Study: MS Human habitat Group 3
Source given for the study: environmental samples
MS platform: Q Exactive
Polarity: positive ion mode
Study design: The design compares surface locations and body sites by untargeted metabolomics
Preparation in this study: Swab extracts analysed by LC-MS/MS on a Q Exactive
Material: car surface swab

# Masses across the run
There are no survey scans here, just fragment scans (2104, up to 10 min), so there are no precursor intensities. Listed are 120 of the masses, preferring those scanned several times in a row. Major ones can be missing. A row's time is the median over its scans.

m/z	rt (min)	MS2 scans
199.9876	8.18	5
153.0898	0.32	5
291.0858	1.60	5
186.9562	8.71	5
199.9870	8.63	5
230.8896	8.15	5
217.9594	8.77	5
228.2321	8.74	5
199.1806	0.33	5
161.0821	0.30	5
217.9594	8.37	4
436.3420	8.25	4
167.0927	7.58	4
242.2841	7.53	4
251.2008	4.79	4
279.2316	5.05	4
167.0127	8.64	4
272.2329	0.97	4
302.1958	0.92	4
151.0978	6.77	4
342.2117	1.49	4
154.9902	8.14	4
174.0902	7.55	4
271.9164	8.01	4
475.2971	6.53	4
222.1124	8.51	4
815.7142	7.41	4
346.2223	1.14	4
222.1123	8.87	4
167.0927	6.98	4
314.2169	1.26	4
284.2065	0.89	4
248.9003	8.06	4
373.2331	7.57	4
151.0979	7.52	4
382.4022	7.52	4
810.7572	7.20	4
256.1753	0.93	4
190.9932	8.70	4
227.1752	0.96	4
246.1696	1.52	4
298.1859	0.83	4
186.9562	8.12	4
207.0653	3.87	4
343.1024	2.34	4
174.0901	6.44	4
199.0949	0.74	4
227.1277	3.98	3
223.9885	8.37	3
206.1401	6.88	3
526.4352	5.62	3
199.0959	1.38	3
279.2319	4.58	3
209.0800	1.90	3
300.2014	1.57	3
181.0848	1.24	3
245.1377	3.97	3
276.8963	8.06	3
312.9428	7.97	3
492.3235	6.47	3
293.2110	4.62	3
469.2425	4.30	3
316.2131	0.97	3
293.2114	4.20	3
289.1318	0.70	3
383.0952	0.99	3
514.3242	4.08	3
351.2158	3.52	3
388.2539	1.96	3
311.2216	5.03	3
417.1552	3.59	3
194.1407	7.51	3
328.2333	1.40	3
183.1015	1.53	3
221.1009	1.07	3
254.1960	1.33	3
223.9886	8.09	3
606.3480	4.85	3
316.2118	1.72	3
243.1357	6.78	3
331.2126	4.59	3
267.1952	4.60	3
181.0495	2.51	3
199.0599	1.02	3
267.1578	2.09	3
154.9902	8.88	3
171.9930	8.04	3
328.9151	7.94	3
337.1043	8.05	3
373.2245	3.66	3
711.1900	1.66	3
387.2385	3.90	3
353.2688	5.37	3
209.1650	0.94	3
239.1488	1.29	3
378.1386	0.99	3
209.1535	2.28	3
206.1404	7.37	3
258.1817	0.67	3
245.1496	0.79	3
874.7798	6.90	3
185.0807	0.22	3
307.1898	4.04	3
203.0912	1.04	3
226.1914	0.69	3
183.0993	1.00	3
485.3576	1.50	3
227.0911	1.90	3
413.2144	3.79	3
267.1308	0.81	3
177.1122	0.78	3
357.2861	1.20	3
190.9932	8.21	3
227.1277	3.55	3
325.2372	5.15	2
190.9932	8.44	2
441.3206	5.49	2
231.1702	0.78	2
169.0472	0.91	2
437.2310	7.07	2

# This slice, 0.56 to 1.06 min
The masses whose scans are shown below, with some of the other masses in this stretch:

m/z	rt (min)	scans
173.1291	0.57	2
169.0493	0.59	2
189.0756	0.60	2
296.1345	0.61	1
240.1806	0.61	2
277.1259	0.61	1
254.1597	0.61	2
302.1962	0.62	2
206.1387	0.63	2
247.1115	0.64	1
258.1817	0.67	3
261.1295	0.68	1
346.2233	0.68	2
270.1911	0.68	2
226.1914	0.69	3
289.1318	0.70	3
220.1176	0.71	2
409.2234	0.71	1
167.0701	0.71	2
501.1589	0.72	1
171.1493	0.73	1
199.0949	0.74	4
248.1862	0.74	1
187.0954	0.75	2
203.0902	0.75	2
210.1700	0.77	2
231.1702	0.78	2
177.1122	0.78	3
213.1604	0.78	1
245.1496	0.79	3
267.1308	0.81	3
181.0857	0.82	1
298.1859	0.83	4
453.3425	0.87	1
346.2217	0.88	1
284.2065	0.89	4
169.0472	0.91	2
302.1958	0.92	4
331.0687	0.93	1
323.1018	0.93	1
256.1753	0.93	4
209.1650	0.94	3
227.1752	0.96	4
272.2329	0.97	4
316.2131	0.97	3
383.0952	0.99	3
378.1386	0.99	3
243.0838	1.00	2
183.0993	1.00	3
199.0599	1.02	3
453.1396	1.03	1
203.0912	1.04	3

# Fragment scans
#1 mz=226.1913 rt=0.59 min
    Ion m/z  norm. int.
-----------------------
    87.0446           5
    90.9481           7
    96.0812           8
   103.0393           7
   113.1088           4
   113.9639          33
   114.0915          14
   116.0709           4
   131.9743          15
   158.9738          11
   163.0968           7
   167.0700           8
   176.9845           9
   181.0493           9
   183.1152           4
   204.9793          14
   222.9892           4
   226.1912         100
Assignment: The ion is C12H24N3O+. This scan alone may not settle the call.

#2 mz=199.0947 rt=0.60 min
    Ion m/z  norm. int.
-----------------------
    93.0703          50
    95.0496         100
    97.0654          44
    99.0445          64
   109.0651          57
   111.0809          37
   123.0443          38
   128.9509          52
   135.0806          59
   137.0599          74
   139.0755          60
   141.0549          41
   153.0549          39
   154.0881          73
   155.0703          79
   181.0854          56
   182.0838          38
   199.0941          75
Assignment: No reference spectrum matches. No confident formula. Mass differences fit H2O to 181.0854. Fragments with one fitting formula: 153.0549 C8H9O3+, 141.0549 C7H9O3+, 135.0806 C9H11O+, 123.0443 C7H7O2+.

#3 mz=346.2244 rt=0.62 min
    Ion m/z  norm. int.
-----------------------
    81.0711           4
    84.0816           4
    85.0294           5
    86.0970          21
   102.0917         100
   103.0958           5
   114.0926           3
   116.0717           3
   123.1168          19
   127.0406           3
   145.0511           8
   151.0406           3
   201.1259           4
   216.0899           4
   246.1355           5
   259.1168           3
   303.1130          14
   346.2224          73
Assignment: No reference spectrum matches. No confident formula. Fragments with one fitting formula: 145.0511 C7H5N4+, 123.1168 C9H15+, 102.0917 C5H12NO+, 86.0970 C5H12N+.

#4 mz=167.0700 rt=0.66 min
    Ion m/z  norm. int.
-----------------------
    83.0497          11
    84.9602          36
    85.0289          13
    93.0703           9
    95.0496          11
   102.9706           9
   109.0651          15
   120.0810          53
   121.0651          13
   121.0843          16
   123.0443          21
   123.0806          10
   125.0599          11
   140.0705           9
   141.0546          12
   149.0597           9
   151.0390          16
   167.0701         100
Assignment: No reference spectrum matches. No confident formula. Mass differences fit H2O to 149.0597, C2H2O to 125.0599, CO2 to 123.0806, CH2O2 to 121.0651. Fragments with one fitting formula: 125.0599 C7H9O2+, 123.0443 C7H7O2+, 121.0651 C8H9O+, 109.0651 C7H9O+, 95.0496 C6H7O+, 93.0703 C7H9+, 85.0289 C4H5O2+, 83.0497 C5H7O+.

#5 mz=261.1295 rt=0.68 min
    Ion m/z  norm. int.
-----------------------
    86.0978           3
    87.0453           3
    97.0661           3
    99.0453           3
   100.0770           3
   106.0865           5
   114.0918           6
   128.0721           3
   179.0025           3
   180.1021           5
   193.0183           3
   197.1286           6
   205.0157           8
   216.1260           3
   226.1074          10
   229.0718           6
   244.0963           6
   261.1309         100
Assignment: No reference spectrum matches. No confident formula.

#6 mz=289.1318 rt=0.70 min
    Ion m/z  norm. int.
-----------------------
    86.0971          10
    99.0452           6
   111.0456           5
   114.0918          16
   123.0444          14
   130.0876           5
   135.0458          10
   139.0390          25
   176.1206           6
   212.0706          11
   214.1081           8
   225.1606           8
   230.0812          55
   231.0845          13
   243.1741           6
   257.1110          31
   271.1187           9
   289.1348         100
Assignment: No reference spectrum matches. No confident formula. Fragments with one fitting formula: 123.0444 C7H7O2+, 114.0918 C6H12NO+, 86.0971 C5H12N+.

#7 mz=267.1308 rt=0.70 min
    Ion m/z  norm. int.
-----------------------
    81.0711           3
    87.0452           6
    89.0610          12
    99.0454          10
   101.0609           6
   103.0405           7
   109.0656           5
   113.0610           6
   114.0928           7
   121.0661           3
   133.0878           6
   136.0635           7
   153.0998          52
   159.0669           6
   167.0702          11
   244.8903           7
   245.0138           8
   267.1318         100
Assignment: Ion C11H20N2NaO4+, likely [M+Na]+ of C11H20N2O4; structure open. This scan alone may not settle the call. (p = 0.77).
Ranked candidates for C11H20N2O4 [M+Na]+: CC(=O)NCCCCNC(=O)CCCC(=O)O (in silico) (11%) | not listed (89%)
Peaks: 267.1318 precursor | 167.0702 C9H11O3+ | 153.0998 C6H14N2NaO+ (C5H6O3 lost) | 136.0635 C7H8N2O+• | 121.0661 C8H9O+ | 109.0656 C7H9O+ (C4H11N2NaO3 lost) | 101.0609 C5H9O2+ (C6H11N2NaO2 lost) | 87.0452 C4H7O2+ (C7H13N2NaO2 lost)

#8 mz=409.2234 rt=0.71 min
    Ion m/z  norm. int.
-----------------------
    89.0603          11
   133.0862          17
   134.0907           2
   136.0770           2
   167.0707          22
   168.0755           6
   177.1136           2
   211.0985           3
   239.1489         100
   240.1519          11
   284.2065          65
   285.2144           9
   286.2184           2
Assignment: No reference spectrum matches. No confident formula. Fragments with one fitting formula: 89.0603 C4H9O2+.

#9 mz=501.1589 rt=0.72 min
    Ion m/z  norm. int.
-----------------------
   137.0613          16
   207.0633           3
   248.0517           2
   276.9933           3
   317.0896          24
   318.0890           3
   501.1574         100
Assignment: The ion is C20H30NaO13+. This scan alone may not settle the call.

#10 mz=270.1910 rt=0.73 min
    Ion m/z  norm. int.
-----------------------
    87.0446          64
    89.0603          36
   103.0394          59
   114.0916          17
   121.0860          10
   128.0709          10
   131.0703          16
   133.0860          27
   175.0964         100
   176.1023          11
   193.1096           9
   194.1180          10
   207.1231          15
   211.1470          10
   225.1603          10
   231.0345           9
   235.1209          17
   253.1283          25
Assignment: Ion C11H28NO6+, likely [M+NH4]+ of C11H24O6; structure open. (p = 0.77).
Peaks: 207.1231 C9H19O5+ | 175.0964 C8H15O4+ | 131.0703 C6H11O3+ | 121.0860 C5H13O3+ (C6H15NO3 lost) | 103.0394 C4H7O3+ | 89.0603 C4H9O2+ | 87.0446 C4H7O2+

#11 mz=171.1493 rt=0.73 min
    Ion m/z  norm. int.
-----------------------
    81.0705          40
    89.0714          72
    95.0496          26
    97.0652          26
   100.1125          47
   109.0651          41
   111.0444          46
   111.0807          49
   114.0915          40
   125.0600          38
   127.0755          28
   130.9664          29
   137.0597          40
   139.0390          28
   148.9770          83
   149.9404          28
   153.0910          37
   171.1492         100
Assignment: The ion is C9H19N2O+. This scan alone may not settle the call.

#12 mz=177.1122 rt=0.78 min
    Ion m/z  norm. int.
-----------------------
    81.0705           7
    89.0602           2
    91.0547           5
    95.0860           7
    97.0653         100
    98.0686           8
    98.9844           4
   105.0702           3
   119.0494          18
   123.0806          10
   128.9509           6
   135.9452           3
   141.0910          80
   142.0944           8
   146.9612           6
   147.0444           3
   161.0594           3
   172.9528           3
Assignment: Ion C8H17O4+, likely [M+H]+ of C8H16O4; structure open. (p = 0.97).
Ranked candidates for C8H16O4 [M+H]+: CC(O)C1(O)CCC(O)OC1C (in silico) (18%) | 2,3-Dihydropyrenophorolic acid, CC(O)CCC(O)CCC(=O)O (4%) | not listed (78%)
Peaks: 141.0910 C8H13O2+ (2 H2O lost) | 123.0806 C8H11O+ (3 H2O lost) | 97.0653 C6H9O+ | 95.0860 C7H11+ | 91.0547 C7H7+ | 81.0705 C6H9+

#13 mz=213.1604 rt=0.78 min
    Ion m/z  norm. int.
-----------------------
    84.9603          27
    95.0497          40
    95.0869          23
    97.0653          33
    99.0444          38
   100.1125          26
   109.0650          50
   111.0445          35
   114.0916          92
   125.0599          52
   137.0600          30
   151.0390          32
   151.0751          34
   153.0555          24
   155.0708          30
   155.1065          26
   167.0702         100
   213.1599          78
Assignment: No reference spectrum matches. No confident formula. Fragments with one fitting formula: 125.0599 C7H9O2+, 114.0916 C6H12NO+, 111.0445 C6H7O2+, 109.0650 C7H9O+, 100.1125 C6H14N+, 99.0444 C5H7O2+, 97.0653 C6H9O+, 95.0497 C6H7O+.

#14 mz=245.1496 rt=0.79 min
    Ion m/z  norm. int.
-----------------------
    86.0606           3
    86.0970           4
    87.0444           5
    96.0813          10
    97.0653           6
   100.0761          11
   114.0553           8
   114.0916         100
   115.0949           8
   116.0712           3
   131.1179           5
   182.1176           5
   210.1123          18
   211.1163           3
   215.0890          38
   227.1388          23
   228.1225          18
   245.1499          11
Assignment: Appears at about the same time as scan 7, and the two masses fit one molecule, C11H20N2O4, as [M+Na]+ there and [M+H]+ here. That would make the ion C11H21N2O4+.
Peaks: 245.1499 precursor | 228.1225 C11H18NO4+ (NH3 lost) | 227.1388 C11H19N2O3+ (H2O lost) | 210.1123 C11H16NO3+ (H2O + NH3 lost) | 182.1176 C10H16NO2+ (CH5NO2 lost) | 131.1179 C6H15N2O+ (C5H6O3 lost) | 114.0916 C6H12NO+ (C5H9NO3 lost) | 114.0553 C5H8NO2+ (C6H13NO2 lost) | 100.0761 C5H10NO+ (C6H11NO3 lost) | 97.0653 C6H9O+ (C5H12N2O3 lost) | 96.0813 C6H10N+ (C5H11NO4 lost) | 87.0444 C4H7O2+ (C7H14N2O2 lost) | 86.0970 C5H12N+ (C6H9NO4 lost)

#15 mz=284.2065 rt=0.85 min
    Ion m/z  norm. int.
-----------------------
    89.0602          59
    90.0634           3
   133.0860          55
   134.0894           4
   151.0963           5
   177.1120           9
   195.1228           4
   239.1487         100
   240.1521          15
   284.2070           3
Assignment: [M+NH4]+ of C12H26O6; best candidate, uncertain: 3,6,9,12,15-Pentaoxaheptadecan-1-ol, CCOCCOCCOCCOCCOCCO. (p = 0.55). Class: Organooxygen compounds.
Ranked candidates for C12H26O6 [M+NH4]+: 3,6,9,12,15-Pentaoxaheptadecan-1-ol, CCOCCOCCOCCOCCOCCO (55%) | not listed (45%)
Peaks: 284.2070 precursor | 239.1487 C10H23O6+ (C2H7N lost) | 195.1228 C8H19O5+ (C4H11NO lost) | 151.0963 C6H15O4+ (C6H15NO2 lost) | 89.0602 C4H9O2+

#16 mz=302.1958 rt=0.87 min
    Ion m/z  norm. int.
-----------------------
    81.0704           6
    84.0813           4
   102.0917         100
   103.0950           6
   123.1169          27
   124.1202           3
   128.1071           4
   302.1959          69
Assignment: [M+H]+ of C15H27NO5; best candidate, uncertain: CC1(C)CC(OC(=O)CCC(=O)O)CC(C)(C)N1CCO. (p = 0.66).
Ranked candidates for C15H27NO5 [M+H]+: CC1(C)CC(OC(=O)CCC(=O)O)CC(C)(C)N1CCO (66%) | CC1(C)CC(O)CC(C)(C)N1CCOC(=O)CCC(=O)O (5%) | CCON1C(C)(C)CC(OC(=O)CCC(=O)O)CC1(C)C (4%) | CC(O)N1C(C)(C)CC(OC(=O)CCC(=O)O)CC1(C)C (3%) | not listed (22%)
Peaks: 302.1959 precursor | 123.1169 C9H15+ (C6H13NO5 lost) | 102.0917 C5H12NO+ | 81.0704 C6H9+

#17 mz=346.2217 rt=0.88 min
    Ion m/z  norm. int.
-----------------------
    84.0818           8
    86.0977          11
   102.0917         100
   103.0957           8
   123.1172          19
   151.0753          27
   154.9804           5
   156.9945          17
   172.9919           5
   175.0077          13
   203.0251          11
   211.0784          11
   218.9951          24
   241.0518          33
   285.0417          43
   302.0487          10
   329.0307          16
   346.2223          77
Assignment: Best ion formula, uncertain: C17H32NO6+.

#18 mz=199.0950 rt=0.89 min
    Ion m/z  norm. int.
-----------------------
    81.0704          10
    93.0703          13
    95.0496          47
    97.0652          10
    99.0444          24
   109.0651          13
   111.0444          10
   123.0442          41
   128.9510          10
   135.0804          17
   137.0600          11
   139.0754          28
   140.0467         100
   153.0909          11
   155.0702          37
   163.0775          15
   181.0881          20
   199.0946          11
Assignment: Elutes with scan 12, and the two masses fit one molecule, C8H16O4, as [M+H]+ there and [M+Na]+ here. Without that clue: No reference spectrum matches. No confident formula. Mass differences fit CH2O2 to 153.0909, C2H4O2 to 139.0754, CH2O2 + H2O to 135.0804. Fragments with one fitting formula: 123.0442 C7H7O2+, 111.0444 C6H7O2+, 109.0651 C7H9O+, 99.0444 C5H7O2+, 97.0652 C6H9O+, 95.0496 C6H7O+, 93.0703 C7H9+.

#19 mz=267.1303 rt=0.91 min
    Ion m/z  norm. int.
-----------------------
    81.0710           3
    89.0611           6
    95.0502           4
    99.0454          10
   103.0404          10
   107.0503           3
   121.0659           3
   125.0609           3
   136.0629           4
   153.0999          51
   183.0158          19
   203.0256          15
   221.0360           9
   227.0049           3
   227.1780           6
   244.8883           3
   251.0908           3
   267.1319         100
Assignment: Best ion formula, uncertain: C11H20N2NaO4+. Another ion of the same compound would help confirm this.

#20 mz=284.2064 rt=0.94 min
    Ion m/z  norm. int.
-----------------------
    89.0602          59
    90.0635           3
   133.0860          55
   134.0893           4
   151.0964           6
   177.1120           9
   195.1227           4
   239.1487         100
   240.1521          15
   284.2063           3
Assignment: [M+NH4]+ of C12H26O6; best candidate, uncertain: 3,6,9,12,15-Pentaoxaheptadecan-1-ol, CCOCCOCCOCCOCCOCCO. (p = 0.55). Class: Organooxygen compounds.
Ranked candidates for C12H26O6 [M+NH4]+: 3,6,9,12,15-Pentaoxaheptadecan-1-ol, CCOCCOCCOCCOCCOCCO (55%) | not listed (45%)
Peaks: 284.2063 precursor | 239.1487 C10H23O6+ (C2H7N lost) | 151.0964 C6H15O4+ (C6H15NO2 lost) | 89.0602 C4H9O2+

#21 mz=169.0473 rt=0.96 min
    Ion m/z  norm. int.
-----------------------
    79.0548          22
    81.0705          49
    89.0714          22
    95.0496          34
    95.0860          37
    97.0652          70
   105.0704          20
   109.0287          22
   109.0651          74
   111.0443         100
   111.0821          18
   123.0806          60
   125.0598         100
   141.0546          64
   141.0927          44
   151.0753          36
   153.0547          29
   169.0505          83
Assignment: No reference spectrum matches. No confident formula. Fragments with one fitting formula: 97.0652 C6H9O+, 89.0714 C3H9N2O+.

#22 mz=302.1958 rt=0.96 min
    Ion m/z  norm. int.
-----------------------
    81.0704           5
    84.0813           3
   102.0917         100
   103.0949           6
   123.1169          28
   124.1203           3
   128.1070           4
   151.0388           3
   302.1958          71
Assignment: [M+H]+ of C15H27NO5; best candidate, uncertain: CC1(C)CC(OC(=O)CCC(=O)O)CC(C)(C)N1CCO. (p = 0.66).
Ranked candidates for C15H27NO5 [M+H]+: CC1(C)CC(OC(=O)CCC(=O)O)CC(C)(C)N1CCO (66%) | CC1(C)CC(O)CC(C)(C)N1CCOC(=O)CCC(=O)O (5%) | CCON1C(C)(C)CC(OC(=O)CCC(=O)O)CC1(C)C (4%) | CC(O)N1C(C)(C)CC(OC(=O)CCC(=O)O)CC1(C)C (3%) | not listed (22%)
Peaks: 302.1958 precursor | 123.1169 C9H15+ (C6H13NO5 lost) | 102.0917 C5H12NO+ | 81.0704 C6H9+

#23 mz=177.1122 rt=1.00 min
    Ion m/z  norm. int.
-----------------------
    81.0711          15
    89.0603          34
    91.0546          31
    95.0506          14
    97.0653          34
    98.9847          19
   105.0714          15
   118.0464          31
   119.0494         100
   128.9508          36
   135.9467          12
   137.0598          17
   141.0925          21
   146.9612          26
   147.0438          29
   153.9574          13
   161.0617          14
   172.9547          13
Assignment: Ion C8H17O4+, likely [M+H]+ of C8H16O4; structure open. Much of the strong signal is not assigned to this ion.

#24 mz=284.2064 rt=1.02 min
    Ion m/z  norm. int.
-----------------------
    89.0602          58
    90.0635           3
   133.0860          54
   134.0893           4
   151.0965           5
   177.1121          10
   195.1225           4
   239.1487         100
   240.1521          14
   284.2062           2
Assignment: [M+NH4]+ of C12H26O6; best candidate, uncertain: 3,6,9,12,15-Pentaoxaheptadecan-1-ol, CCOCCOCCOCCOCCOCCO. (p = 0.55). Class: Organooxygen compounds.
Ranked candidates for C12H26O6 [M+NH4]+: 3,6,9,12,15-Pentaoxaheptadecan-1-ol, CCOCCOCCOCCOCCOCCO (55%) | not listed (45%)
Peaks: 284.2062 precursor | 239.1487 C10H23O6+ (C2H7N lost) | 195.1225 C8H19O5+ (C4H11NO lost) | 151.0965 C6H15O4+ (C6H15NO2 lost) | 89.0602 C4H9O2+

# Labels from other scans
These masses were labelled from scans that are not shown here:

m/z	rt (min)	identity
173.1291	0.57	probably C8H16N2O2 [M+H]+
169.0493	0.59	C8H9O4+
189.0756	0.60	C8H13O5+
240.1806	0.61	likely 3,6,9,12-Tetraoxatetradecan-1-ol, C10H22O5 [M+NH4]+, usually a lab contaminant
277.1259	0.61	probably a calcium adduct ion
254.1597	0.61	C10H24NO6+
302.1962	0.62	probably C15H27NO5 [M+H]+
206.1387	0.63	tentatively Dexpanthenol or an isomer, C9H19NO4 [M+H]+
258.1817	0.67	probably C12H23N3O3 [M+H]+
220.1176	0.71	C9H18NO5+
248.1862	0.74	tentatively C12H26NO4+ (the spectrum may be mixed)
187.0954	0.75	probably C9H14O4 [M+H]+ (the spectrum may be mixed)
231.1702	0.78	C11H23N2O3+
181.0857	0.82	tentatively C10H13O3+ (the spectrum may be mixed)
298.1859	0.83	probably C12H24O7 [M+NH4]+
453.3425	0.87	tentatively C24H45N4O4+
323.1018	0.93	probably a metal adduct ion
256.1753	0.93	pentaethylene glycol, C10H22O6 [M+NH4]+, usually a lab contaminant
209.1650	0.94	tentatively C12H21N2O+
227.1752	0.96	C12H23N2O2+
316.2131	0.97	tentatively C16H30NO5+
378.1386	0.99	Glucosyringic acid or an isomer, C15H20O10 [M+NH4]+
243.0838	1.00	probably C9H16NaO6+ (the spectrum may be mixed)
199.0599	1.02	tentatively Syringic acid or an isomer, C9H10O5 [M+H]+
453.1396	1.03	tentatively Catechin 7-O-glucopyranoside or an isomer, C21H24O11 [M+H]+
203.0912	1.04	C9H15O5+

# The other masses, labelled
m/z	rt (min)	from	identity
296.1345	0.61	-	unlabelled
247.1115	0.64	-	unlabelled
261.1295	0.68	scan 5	unlabelled
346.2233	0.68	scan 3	unlabelled
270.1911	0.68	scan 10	probably C11H24O6 [M+NH4]+
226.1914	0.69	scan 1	probably C12H24N3O+
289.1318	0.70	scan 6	unlabelled
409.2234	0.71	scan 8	unlabelled
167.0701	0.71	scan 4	unlabelled
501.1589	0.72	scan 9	probably C20H30NaO13+
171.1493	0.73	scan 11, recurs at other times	probably C9H19N2O+ (perhaps background, or a peak's tail)
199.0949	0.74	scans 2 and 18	unlabelled
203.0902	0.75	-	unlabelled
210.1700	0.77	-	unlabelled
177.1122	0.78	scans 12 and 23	probably C8H16O4 [M+H]+
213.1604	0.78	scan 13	unlabelled
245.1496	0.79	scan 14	probably C11H20N2O4 [M+H]+
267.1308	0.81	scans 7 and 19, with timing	probably [M+Na]+ of the molecule that gives 245.1496 (C11H20N2O4)
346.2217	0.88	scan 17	tentatively C17H32NO6+
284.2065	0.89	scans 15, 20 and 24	tentatively 3,6,9,12,15-Pentaoxaheptadecan-1-ol, C12H26O6 [M+NH4]+, usually a lab contaminant
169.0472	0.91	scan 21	unlabelled
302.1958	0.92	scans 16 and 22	tentatively CC1(C)CC(OC(=O)CCC(=O)O)CC(C)(C)N1CCO, C15H27NO5 [M+H]+, usually a lab contaminant
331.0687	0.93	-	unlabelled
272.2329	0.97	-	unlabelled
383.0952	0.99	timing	probably [M+Na]+ of the molecule that gives 378.1386 (Glucosyringic acid or an isomer)
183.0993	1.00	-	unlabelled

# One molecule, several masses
- At 0.79 min, 2 masses probably come from one molecule, C11H20N2O4: 245.1496 [M+H]+ and 267.1308 [M+Na]+.
- At 0.99 min, 2 masses probably come from one molecule, Glucosyringic acid or an isomer (C15H20O10): 378.1386 [M+NH4]+ and 383.0952 [M+Na]+.